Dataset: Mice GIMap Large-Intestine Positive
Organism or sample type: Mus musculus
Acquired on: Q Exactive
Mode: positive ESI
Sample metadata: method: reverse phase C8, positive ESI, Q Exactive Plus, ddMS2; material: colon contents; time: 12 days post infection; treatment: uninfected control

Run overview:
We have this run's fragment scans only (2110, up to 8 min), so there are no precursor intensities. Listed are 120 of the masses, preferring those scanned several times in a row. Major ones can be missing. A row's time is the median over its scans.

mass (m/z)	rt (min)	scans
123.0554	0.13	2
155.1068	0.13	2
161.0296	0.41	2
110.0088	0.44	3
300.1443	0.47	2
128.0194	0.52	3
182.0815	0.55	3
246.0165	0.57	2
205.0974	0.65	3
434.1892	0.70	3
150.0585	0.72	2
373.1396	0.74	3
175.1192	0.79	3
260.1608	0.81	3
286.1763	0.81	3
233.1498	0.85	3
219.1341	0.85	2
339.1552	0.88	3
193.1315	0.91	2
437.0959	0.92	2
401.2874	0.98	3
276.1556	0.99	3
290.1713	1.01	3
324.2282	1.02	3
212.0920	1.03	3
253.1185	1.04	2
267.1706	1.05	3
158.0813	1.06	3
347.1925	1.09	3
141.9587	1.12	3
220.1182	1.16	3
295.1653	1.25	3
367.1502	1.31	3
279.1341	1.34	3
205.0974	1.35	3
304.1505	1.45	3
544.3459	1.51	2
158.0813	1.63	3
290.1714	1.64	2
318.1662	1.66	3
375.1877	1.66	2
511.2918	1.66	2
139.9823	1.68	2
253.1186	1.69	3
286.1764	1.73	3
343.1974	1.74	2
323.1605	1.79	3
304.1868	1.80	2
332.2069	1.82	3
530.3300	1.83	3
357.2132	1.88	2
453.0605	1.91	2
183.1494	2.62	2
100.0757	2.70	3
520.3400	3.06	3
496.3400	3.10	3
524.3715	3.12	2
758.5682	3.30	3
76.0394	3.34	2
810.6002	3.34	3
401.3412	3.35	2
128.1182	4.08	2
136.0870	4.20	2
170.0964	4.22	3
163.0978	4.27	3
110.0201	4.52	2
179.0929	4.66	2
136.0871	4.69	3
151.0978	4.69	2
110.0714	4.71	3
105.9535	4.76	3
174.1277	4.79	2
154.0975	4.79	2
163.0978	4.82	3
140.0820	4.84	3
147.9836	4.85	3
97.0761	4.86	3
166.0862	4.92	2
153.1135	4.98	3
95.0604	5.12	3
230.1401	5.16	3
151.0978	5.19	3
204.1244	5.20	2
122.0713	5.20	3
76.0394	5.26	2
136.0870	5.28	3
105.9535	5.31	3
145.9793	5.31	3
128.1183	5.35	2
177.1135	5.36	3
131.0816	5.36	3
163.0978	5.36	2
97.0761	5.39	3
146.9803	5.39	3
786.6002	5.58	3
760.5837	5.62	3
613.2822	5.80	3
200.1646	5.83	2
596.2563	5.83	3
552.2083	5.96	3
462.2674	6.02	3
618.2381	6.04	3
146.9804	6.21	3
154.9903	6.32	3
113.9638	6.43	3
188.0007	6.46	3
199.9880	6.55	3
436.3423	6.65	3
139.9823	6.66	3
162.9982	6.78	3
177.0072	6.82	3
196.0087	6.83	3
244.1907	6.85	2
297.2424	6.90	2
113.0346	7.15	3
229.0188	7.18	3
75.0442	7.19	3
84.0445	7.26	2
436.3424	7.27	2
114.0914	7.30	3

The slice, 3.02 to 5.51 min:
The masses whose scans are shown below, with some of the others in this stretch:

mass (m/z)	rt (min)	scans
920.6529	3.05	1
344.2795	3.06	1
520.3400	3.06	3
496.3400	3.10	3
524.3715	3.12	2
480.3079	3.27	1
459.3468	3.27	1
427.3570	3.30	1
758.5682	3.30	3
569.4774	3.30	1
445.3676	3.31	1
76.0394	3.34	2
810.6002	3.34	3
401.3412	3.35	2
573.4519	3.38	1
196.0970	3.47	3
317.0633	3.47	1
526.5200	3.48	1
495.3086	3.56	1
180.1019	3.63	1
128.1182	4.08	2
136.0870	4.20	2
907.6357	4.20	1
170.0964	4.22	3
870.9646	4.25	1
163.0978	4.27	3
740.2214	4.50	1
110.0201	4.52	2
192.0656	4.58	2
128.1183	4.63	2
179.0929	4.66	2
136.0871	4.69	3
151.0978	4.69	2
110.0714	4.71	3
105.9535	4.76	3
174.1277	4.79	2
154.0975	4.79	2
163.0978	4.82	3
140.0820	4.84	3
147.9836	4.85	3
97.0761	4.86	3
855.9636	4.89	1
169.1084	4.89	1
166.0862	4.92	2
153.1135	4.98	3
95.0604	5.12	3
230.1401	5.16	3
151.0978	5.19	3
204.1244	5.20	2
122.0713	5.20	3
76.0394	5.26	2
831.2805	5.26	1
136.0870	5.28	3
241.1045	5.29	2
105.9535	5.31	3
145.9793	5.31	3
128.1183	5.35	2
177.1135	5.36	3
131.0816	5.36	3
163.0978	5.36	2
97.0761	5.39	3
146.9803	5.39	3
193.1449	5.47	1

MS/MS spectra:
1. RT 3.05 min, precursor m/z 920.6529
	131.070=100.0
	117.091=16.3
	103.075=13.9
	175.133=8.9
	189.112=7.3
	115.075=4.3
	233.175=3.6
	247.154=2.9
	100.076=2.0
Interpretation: Ion formula probably C45H94NO17+. Estimated probability 0.66.
Annotated peaks:
- 103.075 C5H11O2+
- 115.075 C6H11O2+
- 117.091 C6H13O2+
- 131.070 C6H11O3+
- 175.133 C9H19O3+
- 189.112 C9H17O4+
Candidates for C45H90O17 [M+NH4]+, with the chance of each:
- CC(O)COC(C)COC(C)COC(C)COC(C)COC(C)COC(C)COC(C)COC(C)COC(C)COC(C)COC(C)COC(C)COC(C)COC(C)C(=O)O (in silico) 0.12
- CC(O)COC(C)COC(C)COC(C)COC(C)COC(C)COC(C)COC(C)COC(C)COC(C)COC(C)COC(C)COC(C)COC(C)COCCC(=O)O 0.05
- something else 0.83

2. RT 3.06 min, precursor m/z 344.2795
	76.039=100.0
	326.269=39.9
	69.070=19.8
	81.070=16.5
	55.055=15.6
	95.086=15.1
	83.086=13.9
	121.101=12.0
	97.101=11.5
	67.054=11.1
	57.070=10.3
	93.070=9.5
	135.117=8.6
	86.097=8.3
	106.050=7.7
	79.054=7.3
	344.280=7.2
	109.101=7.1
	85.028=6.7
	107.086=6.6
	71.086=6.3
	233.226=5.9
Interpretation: Composition C19H38NO4+; not identified further. Estimated probability 1.00. Likely class: Carboxylic acids and derivatives.
Annotated peaks:
- 55.055 C4H7+
- 57.070 C4H9+
- 67.054 C5H7+
- 69.070 C5H9+
- 71.086 C5H11+
- 76.039 C2H6NO2+
- 79.054 C6H7+
- 81.070 C6H9+
- 83.086 C6H11+
- 85.028 C4H5O2+
- 86.097 C5H12N+
- 93.070 C7H9+
- 95.086 C7H11+
- 97.101 C7H13+
- 106.050 C3H8NO3+
- 107.086 C8H11+
- 109.101 C8H13+
- 121.101 C9H13+
- 135.117 C10H15+
- 233.226 C17H29+
- 326.269 C19H36NO3+
- 344.280 C19H38NO4+ precursor

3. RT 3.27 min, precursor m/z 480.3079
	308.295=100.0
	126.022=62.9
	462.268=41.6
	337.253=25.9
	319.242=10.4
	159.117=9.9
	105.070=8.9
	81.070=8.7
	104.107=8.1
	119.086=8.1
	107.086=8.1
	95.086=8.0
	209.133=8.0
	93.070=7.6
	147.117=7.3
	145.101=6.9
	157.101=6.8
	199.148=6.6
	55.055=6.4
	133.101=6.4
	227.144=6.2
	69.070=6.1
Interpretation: [M+H]+ of C23H46NO7P; a weak lead is GP-NAE 18:1, CCCCCCCCC=CCCCCCCCC(=O)NCCOP(=O)(O)OCC(O)CO or something close to it. Estimated probability 0.61.
Annotated peaks:
- 55.055 C4H7+
- 69.070 C5H9+
- 81.070 C6H9+
- 93.070 C7H9+
- 95.086 C7H11+
- 104.107 C5H14NO+
- 105.070 C8H9+
- 107.086 C8H11+
- 119.086 C9H11+
- 133.101 C10H13+
- 145.101 C11H13+
- 147.117 C11H15+
- 157.101 C12H13+
- 159.117 C12H15+
- 199.148 C15H19+
- 209.133 C16H17+
- 227.144 C16H19O+
- 308.295 C20H38NO+

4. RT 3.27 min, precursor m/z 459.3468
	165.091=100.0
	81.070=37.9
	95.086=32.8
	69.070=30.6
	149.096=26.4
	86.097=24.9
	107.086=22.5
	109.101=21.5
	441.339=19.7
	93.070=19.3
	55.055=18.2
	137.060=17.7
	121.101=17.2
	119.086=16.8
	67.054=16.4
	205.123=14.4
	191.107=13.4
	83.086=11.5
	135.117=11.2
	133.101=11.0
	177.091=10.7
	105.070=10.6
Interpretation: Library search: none. No formula scored well. Fragments with one fitting formula: 165.091 C10H13O2+, 149.096 C10H13O+, 137.060 C8H9O2+, 135.117 C10H15+, 133.101 C10H13+, 121.101 C9H13+, 119.086 C9H11+, 109.101 C8H13+, 107.086 C8H11+, 105.070 C8H9+, 95.086 C7H11+, 93.070 C7H9+, 86.097 C5H12N+, 83.086 C6H11+, 81.070 C6H9+, 69.070 C5H9+, 67.054 C5H7+, 55.055 C4H7+. Often a marker: 86.097 (leucine or isoleucine immonium); isomers are possible.

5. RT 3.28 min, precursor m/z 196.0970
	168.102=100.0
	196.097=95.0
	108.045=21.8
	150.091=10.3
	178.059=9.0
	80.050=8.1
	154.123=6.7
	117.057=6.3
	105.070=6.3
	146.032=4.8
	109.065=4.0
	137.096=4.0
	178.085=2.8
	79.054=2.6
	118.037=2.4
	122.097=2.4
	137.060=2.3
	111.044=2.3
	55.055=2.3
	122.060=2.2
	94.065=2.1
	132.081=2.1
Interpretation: C10H14NO3+; most likely C10H13NO3 as [M+H]+. No structure assigned. Estimated probability 0.91. Likely class: Pyridines and derivatives.
Annotated peaks:
- 80.050 C5H6N+
- 105.070 C8H9+
- 108.045 C6H6NO+
- 109.065 C7H9O+
- 137.096 C9H13O+
- 150.091 C9H12NO+
- 168.102 C9H14NO2+
- 196.097 C10H14NO3+ precursor

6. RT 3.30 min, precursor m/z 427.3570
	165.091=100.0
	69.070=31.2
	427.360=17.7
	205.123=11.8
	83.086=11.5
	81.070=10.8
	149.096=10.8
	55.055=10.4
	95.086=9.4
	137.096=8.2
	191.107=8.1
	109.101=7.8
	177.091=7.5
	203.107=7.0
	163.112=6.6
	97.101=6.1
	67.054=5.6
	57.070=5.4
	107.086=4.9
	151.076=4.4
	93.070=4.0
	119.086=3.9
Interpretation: Composition C29H47O2+; not identified further. Estimated probability 0.99. Likely class: Prenol lipids.
Annotated peaks:
- 55.055 C4H7+
- 57.070 C4H9+
- 67.054 C5H7+
- 69.070 C5H9+
- 81.070 C6H9+
- 83.086 C6H11+
- 93.070 C7H9+
- 95.086 C7H11+
- 97.101 C7H13+
- 107.086 C8H11+
- 109.101 C8H13+
- 137.096 C9H13O+
- 149.096 C10H13O+
- 151.076 C9H11O2+
- 163.112 C11H15O+
- 165.091 C10H13O2+
- 177.091 C11H13O2+
- 191.107 C12H15O2+
- 203.107 C13H15O2+
- 205.123 C13H17O2+
- 427.360 C29H47O2+ precursor

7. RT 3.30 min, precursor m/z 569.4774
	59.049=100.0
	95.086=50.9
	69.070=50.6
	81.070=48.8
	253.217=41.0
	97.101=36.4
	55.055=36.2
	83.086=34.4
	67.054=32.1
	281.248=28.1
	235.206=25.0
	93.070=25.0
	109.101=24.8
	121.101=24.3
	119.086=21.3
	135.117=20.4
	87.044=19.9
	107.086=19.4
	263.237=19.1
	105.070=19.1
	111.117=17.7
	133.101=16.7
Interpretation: Ion formula probably C34H65O6+. Estimated probability 0.53.
Annotated peaks:
- 55.055 C4H7+
- 59.049 C3H7O+
- 67.054 C5H7+
- 69.070 C5H9+
- 81.070 C6H9+
- 83.086 C6H11+
- 87.044 C4H7O2+
- 93.070 C7H9+
- 95.086 C7H11+
- 97.101 C7H13+
- 105.070 C8H9+
- 107.086 C8H11+
- 109.101 C8H13+
- 111.117 C8H15+
- 119.086 C9H11+
- 121.101 C9H13+
- 133.101 C10H13+
- 135.117 C10H15+
- 235.206 C16H27O+
- 253.217 C16H29O2+
- 263.237 C18H31O+
- 281.248 C18H33O2+

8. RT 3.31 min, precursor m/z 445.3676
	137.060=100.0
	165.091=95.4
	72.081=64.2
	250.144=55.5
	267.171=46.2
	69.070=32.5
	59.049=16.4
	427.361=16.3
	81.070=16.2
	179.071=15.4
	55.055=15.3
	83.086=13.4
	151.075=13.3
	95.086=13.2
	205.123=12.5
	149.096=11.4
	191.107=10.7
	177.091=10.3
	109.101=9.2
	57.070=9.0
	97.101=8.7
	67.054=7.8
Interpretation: Composition C29H49O3+; not identified further. Estimated probability 0.99.
Annotated peaks:
- 55.055 C4H7+
- 57.070 C4H9+
- 59.049 C3H7O+
- 67.054 C5H7+
- 69.070 C5H9+
- 81.070 C6H9+
- 83.086 C6H11+
- 95.086 C7H11+
- 97.101 C7H13+
- 109.101 C8H13+
- 137.060 C8H9O2+
- 149.096 C10H13O+
- 151.075 C9H11O2+
- 165.091 C10H13O2+
- 177.091 C11H13O2+
- 179.071 C10H11O3+
- 191.107 C12H15O2+
- 205.123 C13H17O2+

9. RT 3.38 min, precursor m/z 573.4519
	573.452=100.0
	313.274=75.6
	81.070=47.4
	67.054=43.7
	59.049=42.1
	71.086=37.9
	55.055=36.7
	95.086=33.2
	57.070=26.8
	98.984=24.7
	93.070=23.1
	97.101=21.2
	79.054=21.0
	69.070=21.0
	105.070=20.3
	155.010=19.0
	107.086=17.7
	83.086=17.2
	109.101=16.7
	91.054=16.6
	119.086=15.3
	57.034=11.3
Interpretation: Precursor ion composition C36H61O5+; no structure assigned.
Annotated peaks:
- 55.055 C4H7+
- 57.034 C3H5O+
- 57.070 C4H9+
- 59.049 C3H7O+
- 67.054 C5H7+
- 69.070 C5H9+
- 71.086 C5H11+
- 79.054 C6H7+
- 81.070 C6H9+
- 83.086 C6H11+
- 91.054 C7H7+
- 93.070 C7H9+
- 95.086 C7H11+
- 97.101 C7H13+
- 105.070 C8H9+
- 107.086 C8H11+
- 109.101 C8H13+
- 119.086 C9H11+
- 313.274 C19H37O3+
- 573.452 C36H61O5+ precursor

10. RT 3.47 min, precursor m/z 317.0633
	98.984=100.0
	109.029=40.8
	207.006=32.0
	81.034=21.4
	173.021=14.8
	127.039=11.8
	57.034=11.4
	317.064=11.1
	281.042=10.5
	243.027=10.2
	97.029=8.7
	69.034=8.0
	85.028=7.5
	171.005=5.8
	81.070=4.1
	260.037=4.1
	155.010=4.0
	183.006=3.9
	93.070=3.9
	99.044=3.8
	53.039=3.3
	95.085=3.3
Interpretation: Composition C9H18O10P+; not identified further. Estimated probability 1.00.
Annotated peaks:
- 57.034 C3H5O+
- 69.034 C4H5O+
- 81.034 C5H5O+
- 81.070 C6H9+
- 85.028 C4H5O2+
- 97.029 C5H5O2+
- 98.984 H4O4P+
- 109.029 C6H5O2+
- 127.039 C6H7O3+
- 171.005 C3H8O6P+
- 173.021 C3H10O6P+
- 207.006 C6H8O6P+
- 243.027 C6H12O8P+
- 281.042 C9H14O8P+
- 317.064 C9H18O10P+ precursor

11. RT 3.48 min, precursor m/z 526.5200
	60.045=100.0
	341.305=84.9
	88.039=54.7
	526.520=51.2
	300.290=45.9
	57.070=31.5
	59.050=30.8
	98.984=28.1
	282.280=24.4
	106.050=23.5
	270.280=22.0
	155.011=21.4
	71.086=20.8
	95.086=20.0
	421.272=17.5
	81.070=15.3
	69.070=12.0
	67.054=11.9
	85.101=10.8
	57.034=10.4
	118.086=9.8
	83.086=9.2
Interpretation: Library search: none. Ranked ion formulas (unconfirmed): C33H68NO3+, score 0.77. The first would be C33H67NO3 as [M+H]+. Assuming C33H68NO3+: fragments: 341.305 C21H41O3+, 300.290 C18H38NO2+, 282.280 C18H36NO+, 270.280 C17H36NO+, 118.086 C5H12NO2+, 106.050 C3H8NO3+, 95.086 C7H11+, 88.039 C3H6NO2+, 85.101 C6H13+, 83.086 C6H11+, 81.070 C6H9+, 71.086 C5H11+, 69.070 C5H9+, 67.054 C5H7+, 60.045 C2H6NO+, 59.050 C3H7O+, 57.070 C4H9+, 57.034 C3H5O+.

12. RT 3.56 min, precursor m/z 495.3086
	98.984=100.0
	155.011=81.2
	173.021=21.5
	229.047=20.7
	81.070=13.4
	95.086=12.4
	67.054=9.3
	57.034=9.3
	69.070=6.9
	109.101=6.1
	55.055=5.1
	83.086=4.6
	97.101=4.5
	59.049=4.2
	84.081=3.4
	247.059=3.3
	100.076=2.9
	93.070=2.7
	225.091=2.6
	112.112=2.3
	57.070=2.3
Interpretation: C24H48O8P+; most likely C24H47O8P as [M+H]+. No structure assigned. Estimated probability 0.99. Likely class: Glycerophospholipids.
Annotated peaks:
- 55.055 C4H7+
- 57.034 C3H5O+
- 59.049 C3H7O+
- 67.054 C5H7+
- 69.070 C5H9+
- 81.070 C6H9+
- 83.086 C6H11+
- 95.086 C7H11+
- 97.101 C7H13+
- 98.984 H4O4P+
- 109.101 C8H13+
- 155.011 C3H8O5P+
- 173.021 C3H10O6P+
- 229.047 C6H14O7P+

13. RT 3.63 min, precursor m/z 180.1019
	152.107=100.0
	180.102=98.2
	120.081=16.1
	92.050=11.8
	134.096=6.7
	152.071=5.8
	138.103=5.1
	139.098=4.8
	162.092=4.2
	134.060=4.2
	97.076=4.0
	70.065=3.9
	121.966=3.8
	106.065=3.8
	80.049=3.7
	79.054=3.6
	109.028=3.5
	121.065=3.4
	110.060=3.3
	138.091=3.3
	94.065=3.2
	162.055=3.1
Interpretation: Formula C10H13NO2, ion [M+H]+. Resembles fusaric acid (CCCCc1ccc(C(=O)O)nc1) but not peak for peak; possibly an isomer. Belongs to Organoheterocyclic compounds > Pyridines and derivatives.
Annotated peaks:
- 79.054 C6H7+
- 80.049 C5H6N+
- 92.050 C6H6N+
- 106.065 C7H8N+
- 134.096 C9H12N+
- 152.107 C9H14NO+
- 180.102 C10H14NO2+ precursor

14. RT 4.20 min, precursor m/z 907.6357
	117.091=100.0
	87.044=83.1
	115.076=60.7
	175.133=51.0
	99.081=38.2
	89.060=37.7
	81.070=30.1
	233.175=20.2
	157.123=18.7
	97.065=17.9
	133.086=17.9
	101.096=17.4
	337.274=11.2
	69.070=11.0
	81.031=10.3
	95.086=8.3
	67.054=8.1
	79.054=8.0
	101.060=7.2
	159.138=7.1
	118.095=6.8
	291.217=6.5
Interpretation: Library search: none. No formula scored well. Fragments with one fitting formula: 159.138 C9H19O2+, 157.123 C9H17O2+, 133.086 C6H13O3+, 117.091 C6H13O2+, 115.076 C6H11O2+, 101.096 C6H13O+, 101.060 C5H9O2+, 99.081 C6H11O+, 97.065 C6H9O+, 95.086 C7H11+, 89.060 C4H9O2+, 87.044 C4H7O2+, 81.070 C6H9+, 79.054 C6H7+, 69.070 C5H9+, 67.054 C5H7+. Often a marker: 133.086 (polyethylene glycol unit), 89.060 (polyethylene glycol unit); isomers are possible.

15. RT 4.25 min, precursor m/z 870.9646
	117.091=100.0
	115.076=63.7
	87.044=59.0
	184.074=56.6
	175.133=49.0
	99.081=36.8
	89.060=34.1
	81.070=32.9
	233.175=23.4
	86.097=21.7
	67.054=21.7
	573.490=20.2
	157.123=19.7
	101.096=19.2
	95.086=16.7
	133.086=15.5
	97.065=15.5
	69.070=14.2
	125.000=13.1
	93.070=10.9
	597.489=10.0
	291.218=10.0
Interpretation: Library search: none. No formula scored well. Fragments with one fitting formula: 157.123 C9H17O2+, 133.086 C6H13O3+, 117.091 C6H13O2+, 115.076 C6H11O2+, 101.096 C6H13O+, 99.081 C6H11O+, 97.065 C6H9O+, 95.086 C7H11+, 93.070 C7H9+, 89.060 C4H9O2+, 87.044 C4H7O2+, 86.097 C5H12N+, 81.070 C6H9+, 69.070 C5H9+, 67.054 C5H7+. Often a marker: 133.086 (polyethylene glycol unit), 89.060 (polyethylene glycol unit); isomers are possible.

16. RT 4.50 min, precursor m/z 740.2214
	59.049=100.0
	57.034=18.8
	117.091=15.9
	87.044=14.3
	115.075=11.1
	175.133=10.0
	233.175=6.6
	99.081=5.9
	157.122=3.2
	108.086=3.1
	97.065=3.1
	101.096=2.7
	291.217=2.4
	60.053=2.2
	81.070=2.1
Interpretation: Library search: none. Ranked ion formulas (unconfirmed): C36H38NO16+, score 0.19. Fragments with one fitting formula: 117.091 C6H13O2+, 115.075 C6H11O2+, 99.081 C6H11O+, 87.044 C4H7O2+, 59.049 C3H7O+, 57.034 C3H5O+.

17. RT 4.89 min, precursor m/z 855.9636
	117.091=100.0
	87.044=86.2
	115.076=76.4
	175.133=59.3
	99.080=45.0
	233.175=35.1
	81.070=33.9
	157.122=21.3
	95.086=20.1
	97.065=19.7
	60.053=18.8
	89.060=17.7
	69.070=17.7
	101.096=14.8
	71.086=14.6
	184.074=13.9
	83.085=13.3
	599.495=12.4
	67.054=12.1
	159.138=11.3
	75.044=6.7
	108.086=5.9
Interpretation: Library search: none. No formula scored well. Fragments with one fitting formula: 159.138 C9H19O2+, 157.122 C9H17O2+, 117.091 C6H13O2+, 115.076 C6H11O2+, 101.096 C6H13O+, 99.080 C6H11O+, 97.065 C6H9O+, 95.086 C7H11+, 89.060 C4H9O2+, 87.044 C4H7O2+, 83.085 C6H11+, 81.070 C6H9+, 75.044 C3H7O2+, 71.086 C5H11+, 69.070 C5H9+, 67.054 C5H7+. Often a marker: 89.060 (polyethylene glycol unit); isomers are possible.

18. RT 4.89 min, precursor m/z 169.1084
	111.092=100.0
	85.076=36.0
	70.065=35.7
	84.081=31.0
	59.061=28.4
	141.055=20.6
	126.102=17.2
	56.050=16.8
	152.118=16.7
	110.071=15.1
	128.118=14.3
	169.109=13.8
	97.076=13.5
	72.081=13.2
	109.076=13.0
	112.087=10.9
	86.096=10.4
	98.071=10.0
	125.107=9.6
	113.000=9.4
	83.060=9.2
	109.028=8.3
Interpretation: Composition C7H13N4O+; not identified further. Estimated probability 0.98.
Annotated peaks:
- 56.050 C3H6N+
- 59.061 C2H7N2+
- 70.065 C4H8N+
- 72.081 C4H10N+
- 83.060 C4H7N2+
- 84.081 C5H10N+
- 85.076 C4H9N2+
- 86.096 C5H12N+
- 97.076 C5H9N2+
- 98.071 C4H8N3+
- 109.076 C6H9N2+
- 110.071 C5H8N3+
- 111.092 C6H11N2+
- 112.087 C5H10N3+
- 126.102 C6H12N3+
- 169.109 C7H13N4O+ precursor

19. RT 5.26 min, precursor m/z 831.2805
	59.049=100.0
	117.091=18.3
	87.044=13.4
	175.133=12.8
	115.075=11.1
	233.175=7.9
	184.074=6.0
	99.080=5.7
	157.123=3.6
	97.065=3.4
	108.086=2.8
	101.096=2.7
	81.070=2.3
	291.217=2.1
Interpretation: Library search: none. No formula scored well. Fragments with one fitting formula: 117.091 C6H13O2+, 115.075 C6H11O2+, 99.080 C6H11O+, 87.044 C4H7O2+, 59.049 C3H7O+.

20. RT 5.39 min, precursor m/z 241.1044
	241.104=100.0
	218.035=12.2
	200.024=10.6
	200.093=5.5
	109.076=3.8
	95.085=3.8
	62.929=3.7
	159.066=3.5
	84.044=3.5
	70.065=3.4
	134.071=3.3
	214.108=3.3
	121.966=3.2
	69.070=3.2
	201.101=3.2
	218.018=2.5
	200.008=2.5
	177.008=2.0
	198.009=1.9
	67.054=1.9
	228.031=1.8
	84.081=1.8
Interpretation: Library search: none. No formula scored well. Fragments with one fitting formula: 134.071 C7H8N3+, 109.076 C6H9N2+, 95.085 C7H11+, 84.081 C5H10N+, 84.044 C4H6NO+, 70.065 C4H8N+, 69.070 C5H9+, 67.054 C5H7+. Often a marker: 84.044 (glutamate or glutamine fragment), 70.065 (proline immonium); isomers are possible.

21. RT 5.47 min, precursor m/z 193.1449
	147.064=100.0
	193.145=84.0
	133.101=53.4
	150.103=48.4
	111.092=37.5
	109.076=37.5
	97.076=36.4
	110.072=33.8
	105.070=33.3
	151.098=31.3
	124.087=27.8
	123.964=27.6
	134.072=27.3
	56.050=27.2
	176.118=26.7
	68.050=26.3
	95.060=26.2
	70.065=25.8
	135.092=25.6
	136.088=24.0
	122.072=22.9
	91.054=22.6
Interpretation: Composition C10H17N4+; not identified further. Another ion of the same compound would help confirm this. Estimated probability 0.97.
Annotated peaks:
- 56.050 C3H6N+
- 68.050 C4H6N+
- 70.065 C4H8N+
- 91.054 C7H7+
- 95.060 C5H7N2+
- 97.076 C5H9N2+
- 105.070 C8H9+
- 109.076 C6H9N2+
- 110.072 C5H8N3+
- 111.092 C6H11N2+
- 122.072 C6H8N3+
- 124.087 C6H10N3+
- 134.072 C7H8N3+
- 135.092 C8H11N2+
- 136.088 C7H10N3+
- 150.103 C8H12N3+
- 151.098 C7H11N4+
- 176.118 C10H14N3+
- 193.145 C10H17N4+ precursor

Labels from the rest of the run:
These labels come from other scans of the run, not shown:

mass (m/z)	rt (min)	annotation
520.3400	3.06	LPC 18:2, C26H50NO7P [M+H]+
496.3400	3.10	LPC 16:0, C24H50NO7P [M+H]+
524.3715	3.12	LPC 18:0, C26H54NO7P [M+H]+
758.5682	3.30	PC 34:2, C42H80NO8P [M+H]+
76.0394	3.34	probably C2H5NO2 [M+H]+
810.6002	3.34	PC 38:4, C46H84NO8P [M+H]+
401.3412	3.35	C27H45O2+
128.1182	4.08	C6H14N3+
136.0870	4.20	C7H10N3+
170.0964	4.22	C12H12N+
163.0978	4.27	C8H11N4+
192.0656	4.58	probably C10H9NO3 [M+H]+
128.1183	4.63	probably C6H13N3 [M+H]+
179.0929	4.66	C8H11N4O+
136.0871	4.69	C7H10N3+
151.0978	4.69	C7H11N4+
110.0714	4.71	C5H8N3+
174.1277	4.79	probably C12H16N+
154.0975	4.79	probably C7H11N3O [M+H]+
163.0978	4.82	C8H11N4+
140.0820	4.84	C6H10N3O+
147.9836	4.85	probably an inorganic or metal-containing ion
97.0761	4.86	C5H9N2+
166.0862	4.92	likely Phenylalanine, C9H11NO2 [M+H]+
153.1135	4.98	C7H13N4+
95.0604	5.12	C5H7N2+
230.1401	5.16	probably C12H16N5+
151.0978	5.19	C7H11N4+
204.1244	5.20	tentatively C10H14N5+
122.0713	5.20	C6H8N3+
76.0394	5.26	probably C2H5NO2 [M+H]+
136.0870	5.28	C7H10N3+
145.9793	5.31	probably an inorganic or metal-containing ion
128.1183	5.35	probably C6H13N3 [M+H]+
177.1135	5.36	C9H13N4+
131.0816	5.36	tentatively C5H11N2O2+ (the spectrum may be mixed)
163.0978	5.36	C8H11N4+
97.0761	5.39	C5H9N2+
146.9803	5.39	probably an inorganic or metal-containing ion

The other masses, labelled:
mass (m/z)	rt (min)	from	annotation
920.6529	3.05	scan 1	tentatively C45H94NO17+
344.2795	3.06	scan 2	C19H38NO4+
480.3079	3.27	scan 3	tentatively GP-NAE 18:1 or an isomer, C23H46NO7P [M+H]+
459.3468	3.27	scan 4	unknown
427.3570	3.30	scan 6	C29H47O2+
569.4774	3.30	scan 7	tentatively C34H65O6+
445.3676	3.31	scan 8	C29H49O3+
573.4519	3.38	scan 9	C36H61O5+
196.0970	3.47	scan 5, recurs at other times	probably C10H13NO3 [M+H]+ (perhaps background, or a peak's tail)
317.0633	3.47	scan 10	C9H18O10P+
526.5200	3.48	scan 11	unknown
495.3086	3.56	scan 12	probably C24H47O8P [M+H]+
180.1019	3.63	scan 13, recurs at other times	tentatively fusaric acid or an isomer, C10H13NO2 [M+H]+ (perhaps background, or a peak's tail)
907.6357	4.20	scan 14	unknown
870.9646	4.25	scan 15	unknown
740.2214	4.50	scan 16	unknown
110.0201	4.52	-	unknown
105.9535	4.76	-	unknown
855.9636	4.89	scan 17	unknown
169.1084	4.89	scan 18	C7H13N4O+
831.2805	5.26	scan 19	unknown
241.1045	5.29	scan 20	unknown
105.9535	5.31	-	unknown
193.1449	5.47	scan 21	probably C10H17N4+